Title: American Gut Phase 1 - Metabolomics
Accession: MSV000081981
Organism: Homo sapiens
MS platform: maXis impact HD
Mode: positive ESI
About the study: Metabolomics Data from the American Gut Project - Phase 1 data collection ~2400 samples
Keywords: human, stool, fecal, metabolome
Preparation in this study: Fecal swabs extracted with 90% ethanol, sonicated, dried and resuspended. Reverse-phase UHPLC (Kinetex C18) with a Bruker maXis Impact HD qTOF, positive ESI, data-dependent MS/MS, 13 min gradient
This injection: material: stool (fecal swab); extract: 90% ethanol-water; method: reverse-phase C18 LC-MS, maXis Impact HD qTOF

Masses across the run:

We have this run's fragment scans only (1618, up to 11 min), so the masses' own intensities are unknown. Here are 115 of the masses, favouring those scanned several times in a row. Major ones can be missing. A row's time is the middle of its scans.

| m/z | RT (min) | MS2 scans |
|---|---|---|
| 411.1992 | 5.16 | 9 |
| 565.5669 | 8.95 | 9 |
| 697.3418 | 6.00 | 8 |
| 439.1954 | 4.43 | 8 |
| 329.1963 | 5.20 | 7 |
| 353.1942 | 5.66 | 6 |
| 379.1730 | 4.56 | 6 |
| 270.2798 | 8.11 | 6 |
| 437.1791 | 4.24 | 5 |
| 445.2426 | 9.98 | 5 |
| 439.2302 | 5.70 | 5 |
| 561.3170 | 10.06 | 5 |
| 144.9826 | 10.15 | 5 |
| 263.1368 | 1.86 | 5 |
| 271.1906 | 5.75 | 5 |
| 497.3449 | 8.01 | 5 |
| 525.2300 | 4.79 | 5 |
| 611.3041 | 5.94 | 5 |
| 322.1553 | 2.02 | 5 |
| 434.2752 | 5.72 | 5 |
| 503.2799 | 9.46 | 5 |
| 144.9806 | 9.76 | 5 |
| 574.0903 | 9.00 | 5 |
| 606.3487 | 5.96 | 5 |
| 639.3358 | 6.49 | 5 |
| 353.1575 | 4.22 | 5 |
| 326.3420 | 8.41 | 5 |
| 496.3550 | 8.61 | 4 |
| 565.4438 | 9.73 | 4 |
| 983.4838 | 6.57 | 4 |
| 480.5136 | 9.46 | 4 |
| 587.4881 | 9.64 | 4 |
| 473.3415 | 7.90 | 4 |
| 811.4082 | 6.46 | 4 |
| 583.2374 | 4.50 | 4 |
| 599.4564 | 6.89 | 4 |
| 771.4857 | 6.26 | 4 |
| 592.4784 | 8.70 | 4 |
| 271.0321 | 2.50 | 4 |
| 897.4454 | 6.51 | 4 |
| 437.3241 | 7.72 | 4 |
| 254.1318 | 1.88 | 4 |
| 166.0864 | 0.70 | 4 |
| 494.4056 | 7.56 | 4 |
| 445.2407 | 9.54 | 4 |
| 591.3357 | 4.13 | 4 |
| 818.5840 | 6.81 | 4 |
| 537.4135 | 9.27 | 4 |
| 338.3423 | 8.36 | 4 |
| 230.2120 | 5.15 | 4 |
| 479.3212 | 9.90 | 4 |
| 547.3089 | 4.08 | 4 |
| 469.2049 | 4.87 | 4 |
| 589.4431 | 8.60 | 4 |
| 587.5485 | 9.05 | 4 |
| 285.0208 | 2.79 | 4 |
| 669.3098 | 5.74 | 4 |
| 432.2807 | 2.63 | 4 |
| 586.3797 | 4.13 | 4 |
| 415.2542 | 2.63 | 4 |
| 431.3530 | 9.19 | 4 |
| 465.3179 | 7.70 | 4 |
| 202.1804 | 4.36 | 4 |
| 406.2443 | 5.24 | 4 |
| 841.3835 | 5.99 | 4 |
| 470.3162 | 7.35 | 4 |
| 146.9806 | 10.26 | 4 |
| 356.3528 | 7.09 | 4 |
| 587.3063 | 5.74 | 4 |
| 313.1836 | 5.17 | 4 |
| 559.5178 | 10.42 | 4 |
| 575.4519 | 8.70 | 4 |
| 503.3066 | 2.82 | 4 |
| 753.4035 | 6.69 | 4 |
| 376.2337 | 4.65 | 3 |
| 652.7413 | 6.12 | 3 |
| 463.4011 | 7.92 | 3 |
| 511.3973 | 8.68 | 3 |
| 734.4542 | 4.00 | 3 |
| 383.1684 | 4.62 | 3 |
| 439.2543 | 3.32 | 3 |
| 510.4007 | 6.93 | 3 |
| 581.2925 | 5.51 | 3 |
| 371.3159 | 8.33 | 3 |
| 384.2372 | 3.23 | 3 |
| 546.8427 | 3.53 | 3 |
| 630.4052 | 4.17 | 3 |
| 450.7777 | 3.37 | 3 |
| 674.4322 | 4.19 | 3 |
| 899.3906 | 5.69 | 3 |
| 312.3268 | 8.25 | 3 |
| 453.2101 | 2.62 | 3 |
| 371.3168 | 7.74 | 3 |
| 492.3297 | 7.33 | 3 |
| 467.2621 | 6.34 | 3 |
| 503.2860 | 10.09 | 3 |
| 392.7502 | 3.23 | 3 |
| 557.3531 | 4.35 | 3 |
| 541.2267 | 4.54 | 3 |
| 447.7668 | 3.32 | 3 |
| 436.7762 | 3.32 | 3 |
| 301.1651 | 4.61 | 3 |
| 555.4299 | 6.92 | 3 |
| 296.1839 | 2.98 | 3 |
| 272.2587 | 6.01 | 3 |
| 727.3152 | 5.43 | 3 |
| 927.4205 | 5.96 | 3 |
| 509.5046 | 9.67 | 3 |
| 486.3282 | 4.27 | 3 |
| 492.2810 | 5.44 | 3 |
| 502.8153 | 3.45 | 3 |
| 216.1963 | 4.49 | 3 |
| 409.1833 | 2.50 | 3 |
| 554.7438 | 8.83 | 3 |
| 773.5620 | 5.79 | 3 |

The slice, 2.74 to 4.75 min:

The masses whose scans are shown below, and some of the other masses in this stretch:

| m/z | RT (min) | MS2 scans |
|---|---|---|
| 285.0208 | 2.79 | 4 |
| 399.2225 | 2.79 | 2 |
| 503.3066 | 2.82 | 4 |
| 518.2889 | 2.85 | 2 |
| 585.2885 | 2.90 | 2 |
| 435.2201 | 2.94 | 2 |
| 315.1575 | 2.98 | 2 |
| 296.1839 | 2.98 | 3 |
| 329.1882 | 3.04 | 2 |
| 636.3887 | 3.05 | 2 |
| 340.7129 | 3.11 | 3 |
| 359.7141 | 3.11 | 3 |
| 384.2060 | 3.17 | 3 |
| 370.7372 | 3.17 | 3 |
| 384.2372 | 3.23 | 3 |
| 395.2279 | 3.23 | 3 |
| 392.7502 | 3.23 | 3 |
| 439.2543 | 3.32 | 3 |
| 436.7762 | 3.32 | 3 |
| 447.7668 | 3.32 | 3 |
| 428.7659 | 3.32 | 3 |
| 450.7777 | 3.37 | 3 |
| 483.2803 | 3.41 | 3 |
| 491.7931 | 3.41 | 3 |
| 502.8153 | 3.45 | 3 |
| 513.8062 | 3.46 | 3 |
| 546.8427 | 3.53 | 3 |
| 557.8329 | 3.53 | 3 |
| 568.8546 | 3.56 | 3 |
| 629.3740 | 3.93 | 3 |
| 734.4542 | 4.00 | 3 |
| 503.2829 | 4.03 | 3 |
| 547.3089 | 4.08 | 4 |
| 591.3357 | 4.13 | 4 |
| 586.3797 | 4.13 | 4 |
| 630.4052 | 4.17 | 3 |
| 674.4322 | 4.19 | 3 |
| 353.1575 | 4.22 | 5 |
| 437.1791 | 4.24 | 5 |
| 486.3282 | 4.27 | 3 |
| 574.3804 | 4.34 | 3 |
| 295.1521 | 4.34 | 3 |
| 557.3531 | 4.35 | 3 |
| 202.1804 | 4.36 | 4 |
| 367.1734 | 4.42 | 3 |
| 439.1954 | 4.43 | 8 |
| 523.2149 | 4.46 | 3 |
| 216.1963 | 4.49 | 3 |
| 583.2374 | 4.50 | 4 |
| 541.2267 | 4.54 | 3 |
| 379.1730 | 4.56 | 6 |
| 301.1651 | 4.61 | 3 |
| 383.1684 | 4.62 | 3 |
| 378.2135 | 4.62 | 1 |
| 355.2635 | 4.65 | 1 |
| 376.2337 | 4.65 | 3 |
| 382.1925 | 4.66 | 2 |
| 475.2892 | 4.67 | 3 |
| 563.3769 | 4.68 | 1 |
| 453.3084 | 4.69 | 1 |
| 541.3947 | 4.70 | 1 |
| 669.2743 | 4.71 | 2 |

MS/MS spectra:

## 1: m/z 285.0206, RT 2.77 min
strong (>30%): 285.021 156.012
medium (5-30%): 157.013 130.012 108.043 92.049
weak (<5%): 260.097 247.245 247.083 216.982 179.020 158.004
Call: [M+H]+ of C10H9ClN4O2S; best candidate, uncertain: Sulfachloropyridazine, Nc1ccc(S(=O)(=O)Nc2ccc(Cl)nn2)cc1. Class: Benzene and substituted derivatives. This scan alone may not settle the call.
Possible structures for C10H9ClN4O2S [M+H]+ (probability):
Sulfachloropyridazine, Nc1ccc(S(=O)(=O)Nc2ccc(Cl)nn2)cc1, p=54%
Sulfaclozine, Nc1ccc(S(=O)(=O)Nc2cncc(Cl)n2)cc1, p=32%
not listed, p=14%
Fragment ions:
285.021 C10H10ClN4O2S+ (precursor)
156.012 C6H6NO2S+
108.043 C6H6NO+
92.049 C6H6N+

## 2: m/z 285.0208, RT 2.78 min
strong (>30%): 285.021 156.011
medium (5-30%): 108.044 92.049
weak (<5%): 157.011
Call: [M+H]+ of C10H9ClN4O2S, probably Sulfachloropyridazine, Nc1ccc(S(=O)(=O)Nc2ccc(Cl)nn2)cc1. Class: Benzene and substituted derivatives.
Possible structures for C10H9ClN4O2S [M+H]+ (probability):
Sulfachloropyridazine, Nc1ccc(S(=O)(=O)Nc2ccc(Cl)nn2)cc1, p=90%
Sulfaclozine, Nc1ccc(S(=O)(=O)Nc2cncc(Cl)n2)cc1, p=4%
not listed, p=6%
Fragment ions:
285.021 C10H10ClN4O2S+ (precursor)
156.011 C6H6NO2S+
108.044 C6H6NO+
92.049 C6H6N+

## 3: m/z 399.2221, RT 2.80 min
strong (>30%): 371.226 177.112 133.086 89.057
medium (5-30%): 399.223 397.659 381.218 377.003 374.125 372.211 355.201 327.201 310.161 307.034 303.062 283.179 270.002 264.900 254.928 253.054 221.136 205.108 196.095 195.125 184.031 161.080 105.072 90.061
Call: C17H35O10+; most likely C17H34O10 as [M+H]+. No structure assigned. This scan alone may not settle the call.
Possible structures for C17H34O10 [M+H]+ (probability):
O=C(O)CCOCCOCCOCCOCCOCCOCCOCCO, p=35%
COC(=O)COCCOCCOCCOCCOCCOCCOCCO, p=4%
not listed, p=61%
Fragment ions:
399.223 C17H35O10+ (precursor)
371.226 C16H35O9+ (CO lost)
327.201 C14H31O8+ (C3H4O2 lost)
205.108 C9H17O5+
161.080 C7H13O4+

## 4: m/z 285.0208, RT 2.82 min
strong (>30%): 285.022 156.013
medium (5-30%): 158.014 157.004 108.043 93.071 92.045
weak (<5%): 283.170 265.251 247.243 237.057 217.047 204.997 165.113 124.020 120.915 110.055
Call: Ion formula C10H10ClN4O2S+; adduct and structure open. This scan alone may not settle the call.

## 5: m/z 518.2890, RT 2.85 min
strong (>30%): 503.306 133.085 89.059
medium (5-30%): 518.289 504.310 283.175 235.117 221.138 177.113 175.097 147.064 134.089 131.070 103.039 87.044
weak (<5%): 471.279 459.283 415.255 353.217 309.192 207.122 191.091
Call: Fragments with one fitting formula: 103.039 C4H7O3+, 89.059 C4H9O2+, 87.044 C4H7O2+.

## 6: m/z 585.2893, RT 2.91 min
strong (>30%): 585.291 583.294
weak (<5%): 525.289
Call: Tentative composition C24H50KO13+. Another ion of the same compound would help confirm this. Much of the strong signal is not assigned to this ion.

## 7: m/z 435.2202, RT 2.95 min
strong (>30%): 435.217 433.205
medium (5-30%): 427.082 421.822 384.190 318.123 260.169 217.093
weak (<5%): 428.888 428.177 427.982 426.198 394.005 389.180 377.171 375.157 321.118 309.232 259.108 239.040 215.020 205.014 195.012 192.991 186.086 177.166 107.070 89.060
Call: Tentative composition C18H36NaO10+. Another ion of the same compound would help confirm this.

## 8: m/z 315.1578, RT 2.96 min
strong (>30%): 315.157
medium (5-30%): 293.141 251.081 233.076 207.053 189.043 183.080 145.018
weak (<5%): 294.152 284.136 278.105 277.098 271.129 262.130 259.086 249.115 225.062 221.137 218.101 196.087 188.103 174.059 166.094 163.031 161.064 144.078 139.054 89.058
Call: Tentative composition C19H23O4+. This scan alone may not settle the call.

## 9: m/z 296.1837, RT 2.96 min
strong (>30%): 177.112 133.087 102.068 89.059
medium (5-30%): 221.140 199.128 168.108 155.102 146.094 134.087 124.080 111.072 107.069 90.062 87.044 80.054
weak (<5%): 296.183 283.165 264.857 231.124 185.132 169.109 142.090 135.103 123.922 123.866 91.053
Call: Fragments with one fitting formula: 89.059 C4H9O2+, 87.044 C4H7O2+.

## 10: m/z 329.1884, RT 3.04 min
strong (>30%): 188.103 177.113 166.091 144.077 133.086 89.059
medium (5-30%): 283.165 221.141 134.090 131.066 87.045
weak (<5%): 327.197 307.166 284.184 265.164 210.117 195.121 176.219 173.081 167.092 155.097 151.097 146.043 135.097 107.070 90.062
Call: Fragments with one fitting formula: 89.059 C4H9O2+, 87.045 C4H7O2+.

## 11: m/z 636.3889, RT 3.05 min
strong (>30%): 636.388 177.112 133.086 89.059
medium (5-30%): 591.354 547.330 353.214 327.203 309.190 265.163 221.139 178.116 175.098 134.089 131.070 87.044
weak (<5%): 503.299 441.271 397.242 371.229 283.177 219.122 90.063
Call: Fragments with one fitting formula: 131.070 C6H11O3+, 89.059 C4H9O2+, 87.044 C4H7O2+.

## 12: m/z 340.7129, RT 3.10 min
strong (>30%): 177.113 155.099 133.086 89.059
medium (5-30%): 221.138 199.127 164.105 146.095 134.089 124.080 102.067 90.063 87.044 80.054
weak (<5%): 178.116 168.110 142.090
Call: Fragments with one fitting formula: 89.059 C4H9O2+, 87.044 C4H7O2+.

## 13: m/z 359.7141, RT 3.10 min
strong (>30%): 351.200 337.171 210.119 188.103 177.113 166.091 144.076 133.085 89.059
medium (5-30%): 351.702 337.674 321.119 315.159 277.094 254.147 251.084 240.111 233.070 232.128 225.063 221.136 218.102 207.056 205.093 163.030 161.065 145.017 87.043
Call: Fragments with one fitting formula: 89.059 C4H9O2+, 87.043 C4H7O2+.

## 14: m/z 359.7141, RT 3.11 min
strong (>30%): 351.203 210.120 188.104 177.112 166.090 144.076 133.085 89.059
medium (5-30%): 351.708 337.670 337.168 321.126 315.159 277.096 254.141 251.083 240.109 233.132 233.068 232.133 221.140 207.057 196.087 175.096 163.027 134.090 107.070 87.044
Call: Fragments with one fitting formula: 144.076 C5H10N3O2+, 107.070 C4H11O3+, 89.059 C4H9O2+, 87.044 C4H7O2+.

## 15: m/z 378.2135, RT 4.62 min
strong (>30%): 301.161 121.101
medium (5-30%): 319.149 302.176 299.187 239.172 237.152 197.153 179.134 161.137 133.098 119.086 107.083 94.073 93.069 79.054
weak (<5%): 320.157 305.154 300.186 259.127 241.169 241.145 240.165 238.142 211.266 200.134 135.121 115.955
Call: Tentative composition C17H32NO8+. This scan alone may not settle the call.
Possible structures for C17H28O8 [M+NH4]+ (probability):
C=CC(C)(CCC=C(C)C(=O)OC)OC1OC(CO)C(O)C(O)C1O, p=10%
not listed, p=90%
Fragment ions:
197.153 C12H21O2+
121.101 C9H13+
119.086 C9H11+
79.054 C6H7+

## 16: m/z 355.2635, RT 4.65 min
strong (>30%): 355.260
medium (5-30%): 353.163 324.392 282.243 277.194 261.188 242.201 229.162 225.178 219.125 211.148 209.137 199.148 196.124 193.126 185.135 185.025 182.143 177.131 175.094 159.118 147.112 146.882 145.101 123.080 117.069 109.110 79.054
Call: Fragments with one fitting formula: 147.112 C6H15N2O2+, 145.101 C11H13+, 117.069 C9H9+, 79.054 C6H7+.

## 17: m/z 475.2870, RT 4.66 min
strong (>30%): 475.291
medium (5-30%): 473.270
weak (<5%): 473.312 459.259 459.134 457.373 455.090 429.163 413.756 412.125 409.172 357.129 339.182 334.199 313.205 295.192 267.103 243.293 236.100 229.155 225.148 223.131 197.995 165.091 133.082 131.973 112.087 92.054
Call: No annotation.

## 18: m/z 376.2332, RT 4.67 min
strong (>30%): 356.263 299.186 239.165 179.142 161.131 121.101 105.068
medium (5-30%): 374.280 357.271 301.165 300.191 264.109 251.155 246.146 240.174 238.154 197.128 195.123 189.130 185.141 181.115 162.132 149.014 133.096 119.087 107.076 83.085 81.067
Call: Tentative composition C18H34NO7+.
Fragment ions:
301.165 C15H25O6+ (C3H9NO lost)
299.186 C16H27O5+ (C2H7NO2 lost)
240.174 C17H22N+
239.165 C14H23O3+
195.123 C8H19O5+
179.142 C12H19O+
121.101 C9H13+
83.085 C6H11+

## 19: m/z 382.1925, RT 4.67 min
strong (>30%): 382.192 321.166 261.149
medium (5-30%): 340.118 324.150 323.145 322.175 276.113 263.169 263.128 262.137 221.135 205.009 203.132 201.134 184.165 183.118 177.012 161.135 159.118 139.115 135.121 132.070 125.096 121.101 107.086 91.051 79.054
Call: Tentative composition C18H30NaO7+. The selected precursor is its M+1 isotope peak.

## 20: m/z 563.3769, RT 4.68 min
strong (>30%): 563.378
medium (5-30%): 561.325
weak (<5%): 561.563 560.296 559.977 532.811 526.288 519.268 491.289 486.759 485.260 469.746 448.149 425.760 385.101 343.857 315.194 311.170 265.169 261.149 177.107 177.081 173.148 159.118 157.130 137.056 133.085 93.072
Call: Ion formula C27H56NaO10+; adduct and structure open. Another ion of the same compound would help confirm this.

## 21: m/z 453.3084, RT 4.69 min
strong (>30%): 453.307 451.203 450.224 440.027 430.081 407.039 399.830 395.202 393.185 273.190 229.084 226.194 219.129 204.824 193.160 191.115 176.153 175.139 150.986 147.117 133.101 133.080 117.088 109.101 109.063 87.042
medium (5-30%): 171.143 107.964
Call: Fragments with one fitting formula: 147.117 C11H15+, 109.101 C8H13+.

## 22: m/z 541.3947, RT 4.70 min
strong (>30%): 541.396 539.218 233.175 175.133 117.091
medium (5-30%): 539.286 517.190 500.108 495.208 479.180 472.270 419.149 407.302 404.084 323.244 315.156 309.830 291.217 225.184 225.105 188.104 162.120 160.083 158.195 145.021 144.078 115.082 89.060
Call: [M+H]+ of C27H56O10, probably PPG (9), CC(O)COC(C)COC(C)COC(C)COC(C)COC(C)COC(C)COC(C)COC(C)CO. Class: Organooxygen compounds.
Possible structures for C27H56O10 [M+H]+ (probability):
PPG (9), CC(O)COC(C)COC(C)COC(C)COC(C)COC(C)COC(C)COC(C)COC(C)CO, p=83%
not listed, p=17%
Fragment ions:
541.396 C27H57O10+ (precursor)
407.302 C21H43O7+
323.244 C16H35O6+
291.217 C15H31O5+
233.175 C12H25O4+
225.184 C14H25O2+
175.133 C9H19O3+
117.091 C6H13O2+
89.060 C4H9O2+

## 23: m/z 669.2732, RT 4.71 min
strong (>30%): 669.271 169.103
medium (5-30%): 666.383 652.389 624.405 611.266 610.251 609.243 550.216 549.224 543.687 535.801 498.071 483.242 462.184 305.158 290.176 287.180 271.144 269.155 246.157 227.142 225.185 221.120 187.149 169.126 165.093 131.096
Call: Unassigned.

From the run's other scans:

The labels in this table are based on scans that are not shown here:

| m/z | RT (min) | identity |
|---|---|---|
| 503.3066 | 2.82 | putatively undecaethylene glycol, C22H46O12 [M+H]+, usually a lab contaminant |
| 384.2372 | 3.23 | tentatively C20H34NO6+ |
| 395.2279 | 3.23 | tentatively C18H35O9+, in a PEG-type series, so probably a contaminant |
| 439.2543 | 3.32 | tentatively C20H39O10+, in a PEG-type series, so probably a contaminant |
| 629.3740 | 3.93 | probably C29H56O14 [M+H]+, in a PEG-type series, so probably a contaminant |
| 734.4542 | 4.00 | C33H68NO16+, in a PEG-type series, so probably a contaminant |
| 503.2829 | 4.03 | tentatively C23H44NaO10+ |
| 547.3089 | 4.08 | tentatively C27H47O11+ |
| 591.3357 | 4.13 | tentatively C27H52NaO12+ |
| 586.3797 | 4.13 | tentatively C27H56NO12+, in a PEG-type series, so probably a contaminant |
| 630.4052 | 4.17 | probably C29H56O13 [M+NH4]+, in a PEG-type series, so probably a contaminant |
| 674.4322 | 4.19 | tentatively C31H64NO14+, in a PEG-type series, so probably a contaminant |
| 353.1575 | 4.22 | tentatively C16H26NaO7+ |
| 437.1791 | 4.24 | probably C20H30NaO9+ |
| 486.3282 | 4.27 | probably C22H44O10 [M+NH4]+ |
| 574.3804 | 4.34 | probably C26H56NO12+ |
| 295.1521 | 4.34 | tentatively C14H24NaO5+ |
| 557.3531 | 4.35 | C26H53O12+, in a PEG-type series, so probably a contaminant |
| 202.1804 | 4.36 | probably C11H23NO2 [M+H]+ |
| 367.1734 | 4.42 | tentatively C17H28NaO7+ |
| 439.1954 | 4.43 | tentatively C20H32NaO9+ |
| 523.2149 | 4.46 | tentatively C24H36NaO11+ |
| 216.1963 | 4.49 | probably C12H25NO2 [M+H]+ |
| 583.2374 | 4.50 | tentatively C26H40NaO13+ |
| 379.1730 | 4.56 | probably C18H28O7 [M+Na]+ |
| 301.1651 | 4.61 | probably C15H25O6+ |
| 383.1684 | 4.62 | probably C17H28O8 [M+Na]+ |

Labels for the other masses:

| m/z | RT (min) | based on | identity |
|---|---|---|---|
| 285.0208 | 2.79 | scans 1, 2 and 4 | likely Sulfachloropyridazine, C10H9ClN4O2S [M+H]+, often an added standard |
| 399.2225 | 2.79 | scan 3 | probably C17H34O10 [M+H]+, in a PEG-type series, so probably a contaminant |
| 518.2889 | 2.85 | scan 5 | no label |
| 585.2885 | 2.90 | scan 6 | tentatively C24H50KO13+ (the spectrum may be mixed), in a PEG-type series, so probably a contaminant |
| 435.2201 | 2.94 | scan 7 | tentatively C18H36NaO10+ |
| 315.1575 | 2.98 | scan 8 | tentatively C19H23O4+ |
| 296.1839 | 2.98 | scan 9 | no label |
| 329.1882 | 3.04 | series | likely a PEG-type polymer or detergent, in a series 44.026 Da apart in neutral mass |
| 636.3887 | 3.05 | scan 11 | no label |
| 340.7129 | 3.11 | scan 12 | no label |
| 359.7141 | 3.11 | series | likely a PEG-type polymer or detergent, in a series 44.026 Da apart in neutral mass |
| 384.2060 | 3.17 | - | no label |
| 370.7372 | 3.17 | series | likely a PEG-type polymer or detergent, in a series 44.026 Da apart in neutral mass |
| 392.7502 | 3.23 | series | likely a PEG-type polymer or detergent, in a series 44.026 Da apart in neutral mass |
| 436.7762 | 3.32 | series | likely a PEG-type polymer or detergent, in a series 44.026 Da apart in neutral mass |
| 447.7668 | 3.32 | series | likely a PEG-type polymer or detergent, in a series 44.026 Da apart in neutral mass |
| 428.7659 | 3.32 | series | likely a PEG-type polymer or detergent, in a series 44.026 Da apart in neutral mass |
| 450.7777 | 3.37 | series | likely a PEG-type polymer or detergent, in a series 44.026 Da apart in neutral mass |
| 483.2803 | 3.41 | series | likely a PEG-type polymer or detergent, in a series 44.026 Da apart in neutral mass |
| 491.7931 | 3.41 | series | likely a PEG-type polymer or detergent, in a series 44.026 Da apart in neutral mass |
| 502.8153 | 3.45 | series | likely a PEG-type polymer or detergent, in a series 44.026 Da apart in neutral mass |
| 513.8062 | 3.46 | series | likely a PEG-type polymer or detergent, in a series 44.026 Da apart in neutral mass |
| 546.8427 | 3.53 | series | likely a PEG-type polymer or detergent, in a series 44.026 Da apart in neutral mass |
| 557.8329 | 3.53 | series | likely a PEG-type polymer or detergent, in a series 44.026 Da apart in neutral mass |
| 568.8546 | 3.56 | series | likely a PEG-type polymer or detergent, in a series 44.026 Da apart in neutral mass |
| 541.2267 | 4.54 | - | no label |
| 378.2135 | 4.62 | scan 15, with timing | probably [M+NH4]+ of the molecule that gives 383.1684 (C17H28O8) |
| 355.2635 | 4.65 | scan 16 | no label |
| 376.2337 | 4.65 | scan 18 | tentatively C18H34NO7+ |
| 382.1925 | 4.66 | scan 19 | perhaps an isotope peak of C18H30NaO7+ |
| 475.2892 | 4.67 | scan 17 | no label |
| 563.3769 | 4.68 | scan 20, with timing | probably [M+Na]+ of the molecule that gives 541.3947 (likely PPG (9)), usually a lab contaminant |
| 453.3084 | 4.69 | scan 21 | no label |
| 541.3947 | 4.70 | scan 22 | likely PPG (9), C27H56O10 [M+H]+, usually a lab contaminant |
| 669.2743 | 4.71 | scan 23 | no label |

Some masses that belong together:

- At 4.62 min, 2 masses probably come from one molecule, C17H28O8: 383.1684 [M+Na]+ and 378.2135 [M+NH4]+.
- At 4.70 min, 2 masses probably come from one molecule, likely PPG (9) (C27H56O10), usually a lab contaminant: 541.3947 [M+H]+ and 563.3769 [M+Na]+.